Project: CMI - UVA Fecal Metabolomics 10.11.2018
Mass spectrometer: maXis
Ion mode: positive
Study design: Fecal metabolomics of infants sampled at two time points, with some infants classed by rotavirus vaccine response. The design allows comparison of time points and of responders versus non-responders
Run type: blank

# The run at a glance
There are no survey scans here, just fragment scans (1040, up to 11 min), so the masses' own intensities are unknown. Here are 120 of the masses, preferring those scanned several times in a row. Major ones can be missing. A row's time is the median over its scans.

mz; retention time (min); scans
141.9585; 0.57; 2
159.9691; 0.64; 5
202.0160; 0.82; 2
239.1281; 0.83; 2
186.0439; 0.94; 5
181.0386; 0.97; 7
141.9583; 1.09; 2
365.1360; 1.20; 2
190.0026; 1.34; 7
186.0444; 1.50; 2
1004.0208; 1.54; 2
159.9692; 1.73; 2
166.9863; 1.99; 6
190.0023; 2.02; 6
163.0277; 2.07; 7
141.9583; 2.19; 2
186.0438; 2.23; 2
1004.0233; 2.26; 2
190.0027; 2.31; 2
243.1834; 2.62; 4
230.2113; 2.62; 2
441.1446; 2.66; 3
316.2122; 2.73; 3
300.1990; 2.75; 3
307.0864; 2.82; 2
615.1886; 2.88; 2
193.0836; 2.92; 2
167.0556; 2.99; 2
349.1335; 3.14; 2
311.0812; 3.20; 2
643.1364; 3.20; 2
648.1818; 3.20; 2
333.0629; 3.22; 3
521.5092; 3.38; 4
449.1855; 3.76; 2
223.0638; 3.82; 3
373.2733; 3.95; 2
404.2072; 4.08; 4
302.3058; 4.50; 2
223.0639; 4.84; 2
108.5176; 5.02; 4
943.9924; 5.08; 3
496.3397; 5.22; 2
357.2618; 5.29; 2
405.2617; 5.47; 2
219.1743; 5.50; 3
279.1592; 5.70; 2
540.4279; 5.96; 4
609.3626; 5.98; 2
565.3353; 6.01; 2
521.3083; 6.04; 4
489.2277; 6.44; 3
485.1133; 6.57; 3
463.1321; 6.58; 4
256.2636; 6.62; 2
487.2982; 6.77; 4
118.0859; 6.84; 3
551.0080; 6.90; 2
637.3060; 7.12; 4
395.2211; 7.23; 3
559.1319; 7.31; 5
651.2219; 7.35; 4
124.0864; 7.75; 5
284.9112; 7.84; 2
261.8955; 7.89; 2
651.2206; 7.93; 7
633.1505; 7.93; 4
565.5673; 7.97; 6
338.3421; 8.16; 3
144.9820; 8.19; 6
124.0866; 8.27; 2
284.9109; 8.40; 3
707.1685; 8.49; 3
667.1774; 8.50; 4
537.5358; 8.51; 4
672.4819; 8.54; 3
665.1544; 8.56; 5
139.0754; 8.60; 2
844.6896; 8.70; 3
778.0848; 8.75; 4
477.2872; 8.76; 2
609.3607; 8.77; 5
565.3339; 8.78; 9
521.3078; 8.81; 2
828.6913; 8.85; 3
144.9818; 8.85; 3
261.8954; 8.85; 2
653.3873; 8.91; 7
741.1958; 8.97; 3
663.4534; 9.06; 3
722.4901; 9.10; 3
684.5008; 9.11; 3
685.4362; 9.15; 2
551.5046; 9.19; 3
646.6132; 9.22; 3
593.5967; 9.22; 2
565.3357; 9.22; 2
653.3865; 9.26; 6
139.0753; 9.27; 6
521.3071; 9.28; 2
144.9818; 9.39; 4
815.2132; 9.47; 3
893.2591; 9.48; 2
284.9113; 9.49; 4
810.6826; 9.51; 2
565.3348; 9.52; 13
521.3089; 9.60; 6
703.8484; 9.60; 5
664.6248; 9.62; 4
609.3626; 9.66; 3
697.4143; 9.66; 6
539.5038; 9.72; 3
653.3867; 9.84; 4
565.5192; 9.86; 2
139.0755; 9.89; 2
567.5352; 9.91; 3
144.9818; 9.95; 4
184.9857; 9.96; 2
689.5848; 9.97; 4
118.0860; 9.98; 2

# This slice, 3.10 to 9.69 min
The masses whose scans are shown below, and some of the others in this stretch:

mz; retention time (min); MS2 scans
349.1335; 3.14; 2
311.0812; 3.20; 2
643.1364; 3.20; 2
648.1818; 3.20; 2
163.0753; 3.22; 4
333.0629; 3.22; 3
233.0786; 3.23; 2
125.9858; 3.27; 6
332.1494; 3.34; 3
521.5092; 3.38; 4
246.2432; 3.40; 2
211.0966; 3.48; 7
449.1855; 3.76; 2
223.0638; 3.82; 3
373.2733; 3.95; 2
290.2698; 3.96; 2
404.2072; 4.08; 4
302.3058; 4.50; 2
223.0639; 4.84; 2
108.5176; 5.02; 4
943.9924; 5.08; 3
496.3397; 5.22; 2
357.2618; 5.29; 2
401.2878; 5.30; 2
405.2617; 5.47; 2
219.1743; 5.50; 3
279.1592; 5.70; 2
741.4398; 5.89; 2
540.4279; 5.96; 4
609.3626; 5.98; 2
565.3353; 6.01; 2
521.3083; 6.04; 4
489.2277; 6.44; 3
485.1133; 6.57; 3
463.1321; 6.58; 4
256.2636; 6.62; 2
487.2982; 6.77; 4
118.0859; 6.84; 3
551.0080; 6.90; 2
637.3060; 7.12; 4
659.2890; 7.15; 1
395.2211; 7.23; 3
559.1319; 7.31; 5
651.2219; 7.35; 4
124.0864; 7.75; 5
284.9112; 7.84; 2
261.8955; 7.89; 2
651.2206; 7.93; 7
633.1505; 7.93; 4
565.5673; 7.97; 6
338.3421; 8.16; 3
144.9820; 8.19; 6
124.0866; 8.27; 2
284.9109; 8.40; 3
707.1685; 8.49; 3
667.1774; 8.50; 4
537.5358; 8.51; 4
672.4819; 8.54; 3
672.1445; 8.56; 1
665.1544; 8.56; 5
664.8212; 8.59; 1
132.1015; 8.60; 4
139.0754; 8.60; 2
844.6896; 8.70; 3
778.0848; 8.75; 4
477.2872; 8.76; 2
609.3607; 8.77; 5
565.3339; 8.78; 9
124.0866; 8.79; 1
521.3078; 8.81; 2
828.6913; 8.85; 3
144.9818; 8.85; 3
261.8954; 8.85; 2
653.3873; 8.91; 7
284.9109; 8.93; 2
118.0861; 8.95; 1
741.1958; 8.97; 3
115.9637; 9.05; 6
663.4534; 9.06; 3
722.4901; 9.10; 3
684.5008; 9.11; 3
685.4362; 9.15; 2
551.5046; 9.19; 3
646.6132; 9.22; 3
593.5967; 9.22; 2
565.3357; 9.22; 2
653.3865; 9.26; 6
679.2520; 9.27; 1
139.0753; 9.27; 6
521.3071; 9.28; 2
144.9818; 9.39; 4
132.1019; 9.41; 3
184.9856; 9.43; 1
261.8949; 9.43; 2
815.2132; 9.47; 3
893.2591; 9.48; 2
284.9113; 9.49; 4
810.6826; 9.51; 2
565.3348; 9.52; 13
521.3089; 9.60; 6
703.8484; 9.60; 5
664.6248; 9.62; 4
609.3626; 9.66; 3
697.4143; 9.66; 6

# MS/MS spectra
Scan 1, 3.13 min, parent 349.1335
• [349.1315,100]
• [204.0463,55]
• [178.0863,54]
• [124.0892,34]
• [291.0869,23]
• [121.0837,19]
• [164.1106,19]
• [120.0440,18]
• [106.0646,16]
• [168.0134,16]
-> Ion C16H21N4O3S+, likely [M+H]+ of C16H20N4O3S; structure open. Estimated probability 0.80.
Structure candidates for C16H20N4O3S [M+H]+, most likely first:
  Cc1cc(C)nc(NS(=O)(=O)c2ccc(NC(=O)C(C)C)cc2)n1 0.18
  CCCC(=O)Nc1ccc(S(=O)(=O)Nc2cc(C)nc(C)n2)cc1 0.06
  something else 0.76
Fragment ions:
  349.1315: precursor
  204.0463: C9H8N4S+•
  178.0863: C10H12NO2+
  120.0440: C7H6NO+
  106.0646: C7H8N+

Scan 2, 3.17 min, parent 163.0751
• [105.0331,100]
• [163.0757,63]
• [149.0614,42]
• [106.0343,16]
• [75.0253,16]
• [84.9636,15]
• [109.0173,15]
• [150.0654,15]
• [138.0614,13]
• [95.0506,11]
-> Ion C10H11O2+, likely [M+H]+ of C10H10O2; structure open.

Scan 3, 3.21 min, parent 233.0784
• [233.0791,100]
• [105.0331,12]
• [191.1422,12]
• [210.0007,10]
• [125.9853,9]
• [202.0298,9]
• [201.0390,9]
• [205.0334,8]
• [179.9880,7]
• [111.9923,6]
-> Best ion formula, uncertain: C11H14NaO4+. This scan alone may not settle the call.

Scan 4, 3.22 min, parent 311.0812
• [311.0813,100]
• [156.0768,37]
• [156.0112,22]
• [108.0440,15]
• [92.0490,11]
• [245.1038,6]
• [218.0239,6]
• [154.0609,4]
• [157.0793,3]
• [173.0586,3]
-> Sulfadimethoxine, C12H14N4O4S, [M+H]+, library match (level 2). SMILES COc1cc(NS(=O)(=O)c2ccc(N)cc2)nc(OC)n1 The isomer Sulfadoxine (COc1ncnc(NS(=O)(=O)c2ccc(N)cc2)c1OC) fits about as well.
Fragment ions:
  311.0813: precursor
  245.1038: C12H13N4O2+
  218.0239: C6H8N3O4S+
  156.0768: C6H10N3O2+
  156.0112: C6H6NO2S+
  154.0609: C6H8N3O2+
  108.0440: C6H6NO+
  92.0490: C6H6N+

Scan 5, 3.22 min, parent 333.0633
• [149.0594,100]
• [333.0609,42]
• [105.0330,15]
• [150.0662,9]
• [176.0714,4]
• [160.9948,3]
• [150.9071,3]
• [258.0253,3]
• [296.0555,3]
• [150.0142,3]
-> Appears at about the same time as scan 4, and the two masses fit one molecule, C12H14N4O4S, as [M+H]+ there and [M+Na]+ here. Tentatively Sulfadimethoxine, COc1cc(NS(=O)(=O)c2ccc(N)cc2)nc(OC)n1 (C12H14N4O4S, [M+Na]+). This ion alone may not settle the call. Estimated probability 0.51.
Fragment ions:
  333.0609: precursor
  176.0714: C10H10NO2+
  150.0662: C7H8N3O+
  149.0594: C9H9O2+
  105.0330: C7H5O+

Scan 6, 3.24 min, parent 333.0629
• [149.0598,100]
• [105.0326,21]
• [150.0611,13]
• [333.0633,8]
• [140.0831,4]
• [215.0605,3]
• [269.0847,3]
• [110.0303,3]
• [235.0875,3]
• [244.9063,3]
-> Elutes with scan 4, and together they fit one molecule, C12H14N4O4S, as [M+H]+ there and [M+Na]+ here. Tentatively Sulfadimethoxine, COc1cc(NS(=O)(=O)c2ccc(N)cc2)nc(OC)n1 (C12H14N4O4S, [M+Na]+). This ion alone may not settle the call. Estimated probability 0.50.
Fragment ions:
  333.0633: precursor
  149.0598: C9H9O2+

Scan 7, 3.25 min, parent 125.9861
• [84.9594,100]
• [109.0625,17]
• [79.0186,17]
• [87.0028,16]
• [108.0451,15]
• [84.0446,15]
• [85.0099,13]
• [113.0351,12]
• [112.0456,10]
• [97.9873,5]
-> Likely inorganic or metal-containing ion. Estimated probability 0.80.

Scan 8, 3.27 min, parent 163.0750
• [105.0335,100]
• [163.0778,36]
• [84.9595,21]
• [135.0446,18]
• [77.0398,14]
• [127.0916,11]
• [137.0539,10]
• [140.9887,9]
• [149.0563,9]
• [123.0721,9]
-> Ion C10H11O2+, likely [M+H]+ of C10H10O2; structure open. Estimated probability 0.84.
Structure candidates for C10H10O2 [M+H]+, most likely first:
  Benzoylacetone, CC(=O)CC(=O)c1ccccc1 0.39
  3-methyl-2,4-benzodioxepine, CC1OC=c2ccccc2=CO1 0.15
  1-(7-methoxycyclohepta-1,3,4,6-tetraen-1-yl)ethanone, COC1=CC=C=CC=C1C(C)=O 0.11
  Allyl benzoate, C=CCOC(=O)c1ccccc1 0.04
  something else 0.31
Fragment ions:
  135.0446: C8H7O2+
  105.0335: C7H5O+
  77.0398: C6H5+

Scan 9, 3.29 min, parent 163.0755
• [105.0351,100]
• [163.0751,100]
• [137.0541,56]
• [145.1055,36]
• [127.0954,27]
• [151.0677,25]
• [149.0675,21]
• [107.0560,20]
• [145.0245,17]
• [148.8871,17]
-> Ion C10H11O2+, likely [M+H]+ of C10H10O2; structure open. Some main peaks are unassigned, so the spectrum may be mixed.

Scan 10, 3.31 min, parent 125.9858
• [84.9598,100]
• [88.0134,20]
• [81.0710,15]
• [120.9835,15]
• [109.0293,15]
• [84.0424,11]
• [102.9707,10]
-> Reads as calcium adduct ion (CaC3H4NO2+). Estimated probability 0.65.

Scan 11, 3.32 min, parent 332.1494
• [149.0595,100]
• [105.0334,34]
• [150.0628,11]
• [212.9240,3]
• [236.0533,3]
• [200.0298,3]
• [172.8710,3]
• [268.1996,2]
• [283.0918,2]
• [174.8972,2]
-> Composition C18H22NO5+; not identified further. This scan alone may not settle the call. Estimated probability 0.96.
Fragment ions:
  149.0595: C9H9O2+
  105.0334: C7H5O+

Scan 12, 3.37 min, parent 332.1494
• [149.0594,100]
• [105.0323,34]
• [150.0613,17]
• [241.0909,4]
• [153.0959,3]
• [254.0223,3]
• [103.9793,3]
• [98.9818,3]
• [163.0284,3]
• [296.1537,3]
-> Composition C18H22NO5+; not identified further. This scan alone may not settle the call. Estimated probability 0.95.
Fragment ions:
  149.0594: C9H9O2+

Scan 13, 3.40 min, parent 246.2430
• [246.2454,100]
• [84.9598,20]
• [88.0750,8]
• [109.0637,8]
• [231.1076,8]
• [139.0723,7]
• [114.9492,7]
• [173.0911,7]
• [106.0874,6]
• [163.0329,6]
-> Fragments with one fitting formula: 106.0874 C4H12NO2+, 88.0750 C4H10NO+.

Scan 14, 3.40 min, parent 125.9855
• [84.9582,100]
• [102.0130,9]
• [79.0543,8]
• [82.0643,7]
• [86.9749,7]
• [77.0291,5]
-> Reads as calcium adduct ion (CaC3H4NO2+). This scan alone may not settle the call. Estimated probability 0.71.

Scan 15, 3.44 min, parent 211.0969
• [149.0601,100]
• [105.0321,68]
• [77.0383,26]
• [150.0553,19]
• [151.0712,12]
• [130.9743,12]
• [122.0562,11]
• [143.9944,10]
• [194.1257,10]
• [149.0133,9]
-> Ion C11H15O4+, likely [M+H]+ of C11H14O4; structure open.

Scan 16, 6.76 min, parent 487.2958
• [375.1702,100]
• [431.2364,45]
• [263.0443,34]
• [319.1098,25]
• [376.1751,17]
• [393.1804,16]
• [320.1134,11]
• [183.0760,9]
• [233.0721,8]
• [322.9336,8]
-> Ion C29H44O4P+, likely [M+H]+ of C29H43O4P; structure open. This scan alone may not settle the call. Estimated probability 0.73.
Structure candidates for C29H43O4P [M+H]+, most likely first:
  CC(C)(C)c1cc2c(c(C(C)(C)C)c1)OP(=O)(O)Oc1c(cc(C(C)(C)C)cc1C(C)(C)C)C2 0.31
  C=CC(C)(C)c1ccc(OP(=O)(O)Oc2ccc(C(C)(C)C)cc2C(C)(C)C)c(C(C)(C)C)c1 0.04
  CC(C)(C)c1cc2c(c(C(C)(C)C)c1)OP1(C)(O2)Oc2cc(C(C)(C)C)cc(C(C)(C)C)c2O1 0.03
  something else 0.62
Fragment ions:
  431.2364: C25H36O4P+
  375.1702: C21H28O4P+
  319.1098: C17H20O4P+

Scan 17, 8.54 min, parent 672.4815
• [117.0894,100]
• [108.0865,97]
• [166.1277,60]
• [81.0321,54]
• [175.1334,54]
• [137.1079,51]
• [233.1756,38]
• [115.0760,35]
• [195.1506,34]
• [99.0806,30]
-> Fragments with one fitting formula: 137.1079 C8H13N2+.

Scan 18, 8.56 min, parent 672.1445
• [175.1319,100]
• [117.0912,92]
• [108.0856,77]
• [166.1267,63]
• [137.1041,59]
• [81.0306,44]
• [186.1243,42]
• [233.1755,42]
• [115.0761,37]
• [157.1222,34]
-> No confident match or formula.

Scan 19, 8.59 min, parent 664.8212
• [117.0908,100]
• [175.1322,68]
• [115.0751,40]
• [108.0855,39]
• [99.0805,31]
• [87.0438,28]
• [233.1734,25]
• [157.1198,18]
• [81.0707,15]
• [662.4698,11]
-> Fragments with one fitting formula: 87.0438 C4H7O2+, 81.0707 C6H9+.

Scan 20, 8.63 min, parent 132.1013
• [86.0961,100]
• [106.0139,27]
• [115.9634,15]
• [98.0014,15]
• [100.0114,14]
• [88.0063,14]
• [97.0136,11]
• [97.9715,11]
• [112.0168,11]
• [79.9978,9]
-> Composition C6H14NO2+; not identified further. This scan alone may not settle the call. Some main peaks are unassigned, so the spectrum may be mixed.

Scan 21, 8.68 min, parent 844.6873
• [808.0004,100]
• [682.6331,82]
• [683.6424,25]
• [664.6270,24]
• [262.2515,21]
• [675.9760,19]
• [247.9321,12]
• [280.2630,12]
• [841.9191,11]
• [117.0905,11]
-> Composition C48H94NO10+; not identified further. Estimated probability 0.97.
Fragment ions:
  682.6331: C42H84NO5+
  664.6270: C42H82NO4+
  280.2630: C18H34NO+
  262.2515: C18H32N+
  117.0905: C6H13O2+

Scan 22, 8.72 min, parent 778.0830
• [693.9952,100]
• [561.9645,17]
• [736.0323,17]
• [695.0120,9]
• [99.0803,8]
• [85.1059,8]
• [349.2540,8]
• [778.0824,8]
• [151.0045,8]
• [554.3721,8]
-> Losses from the precursor: C3H6 to 736.0323.

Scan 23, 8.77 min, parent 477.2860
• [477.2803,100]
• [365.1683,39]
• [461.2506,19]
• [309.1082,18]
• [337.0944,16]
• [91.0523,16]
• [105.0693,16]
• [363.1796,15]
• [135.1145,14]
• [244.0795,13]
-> Unassigned.

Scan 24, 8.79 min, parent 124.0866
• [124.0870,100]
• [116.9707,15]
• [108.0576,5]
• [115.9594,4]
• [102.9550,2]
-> Composition C6H10N3+; not identified further. This scan alone may not settle the call.

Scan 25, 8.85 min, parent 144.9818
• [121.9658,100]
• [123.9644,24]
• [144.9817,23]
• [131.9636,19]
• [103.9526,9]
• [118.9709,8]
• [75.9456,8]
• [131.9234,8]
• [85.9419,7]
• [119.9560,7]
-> Likely inorganic or metal-containing ion. Estimated probability 0.80.

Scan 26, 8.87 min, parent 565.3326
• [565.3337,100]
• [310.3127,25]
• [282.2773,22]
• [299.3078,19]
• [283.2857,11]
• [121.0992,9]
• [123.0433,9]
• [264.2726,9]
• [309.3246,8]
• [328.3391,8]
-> Not annotated.

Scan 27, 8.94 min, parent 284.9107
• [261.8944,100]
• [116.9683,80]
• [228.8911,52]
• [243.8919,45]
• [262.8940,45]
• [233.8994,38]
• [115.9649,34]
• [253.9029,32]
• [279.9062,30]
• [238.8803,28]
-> Likely inorganic or metal-containing ion. This scan alone may not settle the call. Estimated probability 0.78.

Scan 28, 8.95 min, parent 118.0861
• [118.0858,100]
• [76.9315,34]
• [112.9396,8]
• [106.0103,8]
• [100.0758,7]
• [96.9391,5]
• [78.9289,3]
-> Best ion formula, uncertain: C5H12NO2+.

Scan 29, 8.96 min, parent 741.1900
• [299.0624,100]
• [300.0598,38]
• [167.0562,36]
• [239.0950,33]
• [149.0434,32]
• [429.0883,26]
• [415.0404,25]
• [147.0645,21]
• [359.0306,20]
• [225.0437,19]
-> Likely siloxane background ion. Estimated probability 0.95.

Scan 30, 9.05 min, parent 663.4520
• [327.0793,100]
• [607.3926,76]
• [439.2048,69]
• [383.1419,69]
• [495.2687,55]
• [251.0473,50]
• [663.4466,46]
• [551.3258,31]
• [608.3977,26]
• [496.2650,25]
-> Composition C42H64O4P+; not identified further. This scan alone may not settle the call. Estimated probability 0.97.
Fragment ions:
  607.3926: C38H56O4P+
  551.3258: C34H48O4P+
  495.2687: C30H40O4P+
  439.2048: C26H32O4P+
  383.1419: C22H24O4P+
  251.0473: C12H12O4P+

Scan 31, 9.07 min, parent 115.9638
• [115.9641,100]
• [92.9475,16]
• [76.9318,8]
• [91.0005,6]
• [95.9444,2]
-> Likely inorganic or metal-containing ion. This scan alone may not settle the call. Estimated probability 0.78.

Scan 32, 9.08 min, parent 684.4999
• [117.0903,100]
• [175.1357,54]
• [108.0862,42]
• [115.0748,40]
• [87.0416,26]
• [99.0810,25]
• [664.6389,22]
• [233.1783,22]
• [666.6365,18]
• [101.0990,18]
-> Unassigned.

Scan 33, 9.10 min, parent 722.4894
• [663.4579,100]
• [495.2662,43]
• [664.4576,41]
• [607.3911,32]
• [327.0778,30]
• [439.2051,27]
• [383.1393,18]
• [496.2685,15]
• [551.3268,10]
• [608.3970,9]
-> Best ion formula, uncertain: C44H69NO5P+. Estimated probability 0.58.
Fragment ions:
  664.4576: C42H65O4P+•
  663.4579: C42H64O4P+
  607.3911: C38H56O4P+
  551.3268: C34H48O4P+
  495.2662: C30H40O4P+
  439.2051: C26H32O4P+
  383.1393: C22H24O4P+
  327.0778: C18H16O4P+

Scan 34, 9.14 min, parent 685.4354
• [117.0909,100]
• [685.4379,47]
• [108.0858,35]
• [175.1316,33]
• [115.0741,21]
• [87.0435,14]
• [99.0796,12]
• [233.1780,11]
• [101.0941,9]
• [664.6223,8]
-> Best ion formula, uncertain: C42H63NaO4P+. This ion alone may not settle the call.

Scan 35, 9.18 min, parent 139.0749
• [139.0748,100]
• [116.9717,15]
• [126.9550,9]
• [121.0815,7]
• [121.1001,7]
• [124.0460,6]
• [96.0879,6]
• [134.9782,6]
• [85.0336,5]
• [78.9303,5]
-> Composition C8H11O2+; not identified further. This scan alone may not settle the call.

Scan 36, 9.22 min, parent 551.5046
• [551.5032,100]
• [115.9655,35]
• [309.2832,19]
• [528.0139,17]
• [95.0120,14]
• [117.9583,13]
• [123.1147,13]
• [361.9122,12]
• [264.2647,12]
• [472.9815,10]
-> Composition C35H67O4+; not identified further. This scan alone may not settle the call. Some main peaks are unassigned, so the spectrum may be mixed.

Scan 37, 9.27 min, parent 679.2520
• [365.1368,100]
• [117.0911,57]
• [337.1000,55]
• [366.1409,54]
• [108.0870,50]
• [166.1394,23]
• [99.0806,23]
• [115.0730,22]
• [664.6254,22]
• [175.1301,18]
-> Best ion formula, uncertain: C36H35N6O8+. This scan alone may not settle the call. Estimated probability 0.78.
Fragment ions:
  366.1409: C15H20N5O6+
  117.0911: C6H13O2+
  99.0806: C6H11O+

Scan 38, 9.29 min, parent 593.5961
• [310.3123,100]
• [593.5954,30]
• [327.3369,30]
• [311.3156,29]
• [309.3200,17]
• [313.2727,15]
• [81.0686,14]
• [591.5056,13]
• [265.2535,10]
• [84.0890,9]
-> Best ion formula, uncertain: C38H77N2O2+. Estimated probability 0.57.
Structure candidates for C38H76N2O2 [M+H]+, most likely first:
  CCCCCCCCCCCCCCCCCC(=O)NCCNC(=O)CCCCCCCCCCCCCCCCC 0.45
  something else 0.55
Fragment ions:
  593.5954: precursor
  327.3369: C20H43N2O+
  310.3123: C20H40NO+
  265.2535: C18H33O+

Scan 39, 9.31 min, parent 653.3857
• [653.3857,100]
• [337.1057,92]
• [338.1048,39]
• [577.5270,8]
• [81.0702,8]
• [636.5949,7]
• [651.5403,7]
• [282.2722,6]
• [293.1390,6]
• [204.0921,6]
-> Best ion formula, uncertain: C35H57O11+. This scan alone may not settle the call. Estimated probability 0.78.
Fragment ions:
  653.3857: precursor
  337.1057: C20H17O5+
  293.1390: C16H21O5+
  81.0702: C6H9+

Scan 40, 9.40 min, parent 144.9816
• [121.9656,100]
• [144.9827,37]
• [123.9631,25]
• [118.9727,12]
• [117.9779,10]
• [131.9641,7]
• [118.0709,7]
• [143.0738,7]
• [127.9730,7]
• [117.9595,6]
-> Likely inorganic or metal-containing ion. Estimated probability 0.80.

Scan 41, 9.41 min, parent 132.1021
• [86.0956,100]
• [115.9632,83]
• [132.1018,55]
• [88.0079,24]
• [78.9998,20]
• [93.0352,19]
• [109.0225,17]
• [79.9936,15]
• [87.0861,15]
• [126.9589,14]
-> Ion C6H14NO2+, likely [M+H]+ of C6H13NO2; structure open. Some main peaks are unassigned, so the spectrum may be mixed.

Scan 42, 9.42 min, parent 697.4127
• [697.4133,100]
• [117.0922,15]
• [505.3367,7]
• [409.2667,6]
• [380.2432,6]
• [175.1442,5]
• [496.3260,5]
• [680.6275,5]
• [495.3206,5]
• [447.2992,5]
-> Fragments with one fitting formula: 117.0922 C6H13O2+.

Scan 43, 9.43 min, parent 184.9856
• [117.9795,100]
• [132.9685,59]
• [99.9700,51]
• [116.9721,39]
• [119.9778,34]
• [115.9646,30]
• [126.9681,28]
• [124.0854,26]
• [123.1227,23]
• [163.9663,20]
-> Likely inorganic or metal-containing ion. This scan alone may not settle the call. Estimated probability 0.76.

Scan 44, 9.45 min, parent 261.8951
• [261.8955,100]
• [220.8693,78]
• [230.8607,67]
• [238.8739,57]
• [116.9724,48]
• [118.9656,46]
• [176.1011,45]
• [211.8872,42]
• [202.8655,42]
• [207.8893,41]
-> Best ion formula, uncertain: C4H2BrNNaO6+. This scan alone may not settle the call. Some main peaks are unassigned, so the spectrum may be mixed.

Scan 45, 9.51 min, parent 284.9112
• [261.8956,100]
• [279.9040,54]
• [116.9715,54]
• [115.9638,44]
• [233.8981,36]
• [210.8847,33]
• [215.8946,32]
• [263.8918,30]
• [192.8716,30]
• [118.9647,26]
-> Likely inorganic or metal-containing ion. This scan alone may not settle the call. Estimated probability 0.76.

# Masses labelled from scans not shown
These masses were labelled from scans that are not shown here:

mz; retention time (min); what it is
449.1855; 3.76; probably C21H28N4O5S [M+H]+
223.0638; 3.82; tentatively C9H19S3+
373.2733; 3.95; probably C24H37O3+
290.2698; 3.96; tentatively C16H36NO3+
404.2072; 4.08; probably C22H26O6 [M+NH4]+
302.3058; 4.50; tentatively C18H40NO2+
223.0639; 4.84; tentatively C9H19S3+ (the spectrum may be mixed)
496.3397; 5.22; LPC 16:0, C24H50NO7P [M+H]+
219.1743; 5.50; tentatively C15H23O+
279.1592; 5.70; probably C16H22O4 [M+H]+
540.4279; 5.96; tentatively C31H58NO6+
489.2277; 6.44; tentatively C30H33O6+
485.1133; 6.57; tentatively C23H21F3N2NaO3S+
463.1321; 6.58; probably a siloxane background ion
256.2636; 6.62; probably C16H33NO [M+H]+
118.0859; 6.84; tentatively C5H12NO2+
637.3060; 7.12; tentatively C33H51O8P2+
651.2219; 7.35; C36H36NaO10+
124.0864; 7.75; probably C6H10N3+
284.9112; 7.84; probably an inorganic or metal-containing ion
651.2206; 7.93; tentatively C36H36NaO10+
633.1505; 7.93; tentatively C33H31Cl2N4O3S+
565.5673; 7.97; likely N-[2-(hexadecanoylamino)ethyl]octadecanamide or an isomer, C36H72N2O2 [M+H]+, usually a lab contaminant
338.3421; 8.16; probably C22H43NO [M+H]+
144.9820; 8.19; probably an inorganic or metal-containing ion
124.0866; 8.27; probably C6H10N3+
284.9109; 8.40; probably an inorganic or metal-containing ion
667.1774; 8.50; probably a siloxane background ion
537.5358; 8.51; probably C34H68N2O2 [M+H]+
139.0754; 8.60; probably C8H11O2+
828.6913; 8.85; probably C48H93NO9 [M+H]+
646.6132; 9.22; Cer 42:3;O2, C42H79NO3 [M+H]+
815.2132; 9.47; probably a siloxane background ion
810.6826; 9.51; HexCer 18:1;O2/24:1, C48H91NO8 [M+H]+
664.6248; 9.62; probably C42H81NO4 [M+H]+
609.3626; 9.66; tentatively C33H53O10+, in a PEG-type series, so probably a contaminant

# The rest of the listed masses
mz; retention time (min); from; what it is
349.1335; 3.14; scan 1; probably C16H20N4O3S [M+H]+
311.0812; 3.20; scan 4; putatively Sulfadimethoxine or an isomer, C12H14N4O4S [M+H]+, often an added standard
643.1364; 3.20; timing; probably [2M+Na]+ of the molecule that gives 311.0812 (putatively Sulfadimethoxine or an isomer), often an added standard
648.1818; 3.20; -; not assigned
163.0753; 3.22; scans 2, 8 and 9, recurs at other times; probably C10H10O2 [M+H]+ (perhaps background, or a peak's tail)
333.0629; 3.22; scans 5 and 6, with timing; probably [M+Na]+ of the molecule that gives 311.0812 (putatively Sulfadimethoxine or an isomer), often an added standard
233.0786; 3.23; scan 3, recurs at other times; tentatively C11H14NaO4+ (perhaps background, or a peak's tail)
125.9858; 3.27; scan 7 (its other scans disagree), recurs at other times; probably an inorganic or metal-containing ion (perhaps background, or a peak's tail)
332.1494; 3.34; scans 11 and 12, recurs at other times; probably C18H22NO5+ (perhaps background, or a peak's tail)
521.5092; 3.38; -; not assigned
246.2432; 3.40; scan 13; not assigned
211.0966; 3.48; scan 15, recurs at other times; probably C11H14O4 [M+H]+ (perhaps background, or a peak's tail)
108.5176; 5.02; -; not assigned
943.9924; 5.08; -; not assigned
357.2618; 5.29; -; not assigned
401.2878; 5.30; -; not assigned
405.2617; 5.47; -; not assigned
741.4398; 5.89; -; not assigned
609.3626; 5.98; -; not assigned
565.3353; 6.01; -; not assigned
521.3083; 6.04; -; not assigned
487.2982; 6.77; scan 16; probably C29H43O4P [M+H]+
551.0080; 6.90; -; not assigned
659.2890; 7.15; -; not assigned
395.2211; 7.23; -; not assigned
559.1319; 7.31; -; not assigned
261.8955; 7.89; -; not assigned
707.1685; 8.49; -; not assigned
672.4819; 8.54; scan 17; not assigned
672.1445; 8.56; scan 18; not assigned
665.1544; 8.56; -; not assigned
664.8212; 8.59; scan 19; not assigned
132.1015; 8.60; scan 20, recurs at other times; probably C6H14NO2+ (the spectrum may be mixed) (perhaps background, or a peak's tail)
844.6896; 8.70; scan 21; C48H94NO10+
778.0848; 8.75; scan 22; not assigned
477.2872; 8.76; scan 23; not assigned
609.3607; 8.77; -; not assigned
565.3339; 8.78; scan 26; not assigned
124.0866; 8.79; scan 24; probably C6H10N3+
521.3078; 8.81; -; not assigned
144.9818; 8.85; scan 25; probably an inorganic or metal-containing ion
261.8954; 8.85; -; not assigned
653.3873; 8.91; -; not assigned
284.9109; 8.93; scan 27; probably an inorganic or metal-containing ion
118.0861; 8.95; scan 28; tentatively C5H12NO2+
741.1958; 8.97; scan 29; probably a siloxane background ion
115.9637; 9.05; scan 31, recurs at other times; probably an inorganic or metal-containing ion (perhaps background, or a peak's tail)
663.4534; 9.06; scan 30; probably C42H64O4P+
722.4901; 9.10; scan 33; tentatively C44H69NO5P+
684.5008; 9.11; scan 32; not assigned
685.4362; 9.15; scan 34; tentatively C42H63NaO4P+
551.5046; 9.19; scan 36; probably C35H67O4+ (the spectrum may be mixed)
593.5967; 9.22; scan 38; tentatively C38H77N2O2+
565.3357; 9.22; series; likely a PEG-type polymer or detergent, one of a series with steps of C2H4O
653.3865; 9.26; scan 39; tentatively C35H57O11+
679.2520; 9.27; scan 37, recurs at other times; tentatively C36H35N6O8+ (perhaps background, or a peak's tail)
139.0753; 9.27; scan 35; probably C8H11O2+
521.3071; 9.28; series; likely a PEG-type polymer or detergent, one of a series with steps of C2H4O
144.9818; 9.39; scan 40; probably an inorganic or metal-containing ion
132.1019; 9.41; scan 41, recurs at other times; probably C6H13NO2 [M+H]+ (the spectrum may be mixed) (perhaps background, or a peak's tail)
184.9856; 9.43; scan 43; probably an inorganic or metal-containing ion
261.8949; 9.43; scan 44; tentatively C4H2BrNNaO6+ (the spectrum may be mixed)
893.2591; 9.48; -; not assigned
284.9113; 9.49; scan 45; probably an inorganic or metal-containing ion
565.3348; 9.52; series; likely a PEG-type polymer or detergent, one of a series with steps of C2H4O
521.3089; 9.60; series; likely a PEG-type polymer or detergent, one of a series with steps of C2H4O
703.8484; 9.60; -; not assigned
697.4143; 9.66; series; likely a PEG-type polymer or detergent, one of a series with steps of C2H4O

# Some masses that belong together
- At 3.20 min, 3 masses probably come from one molecule, putatively Sulfadimethoxine or an isomer (C12H14N4O4S), often an added standard: 311.0812 [M+H]+, 333.0629 [M+Na]+ and 643.1364 [2M+Na]+.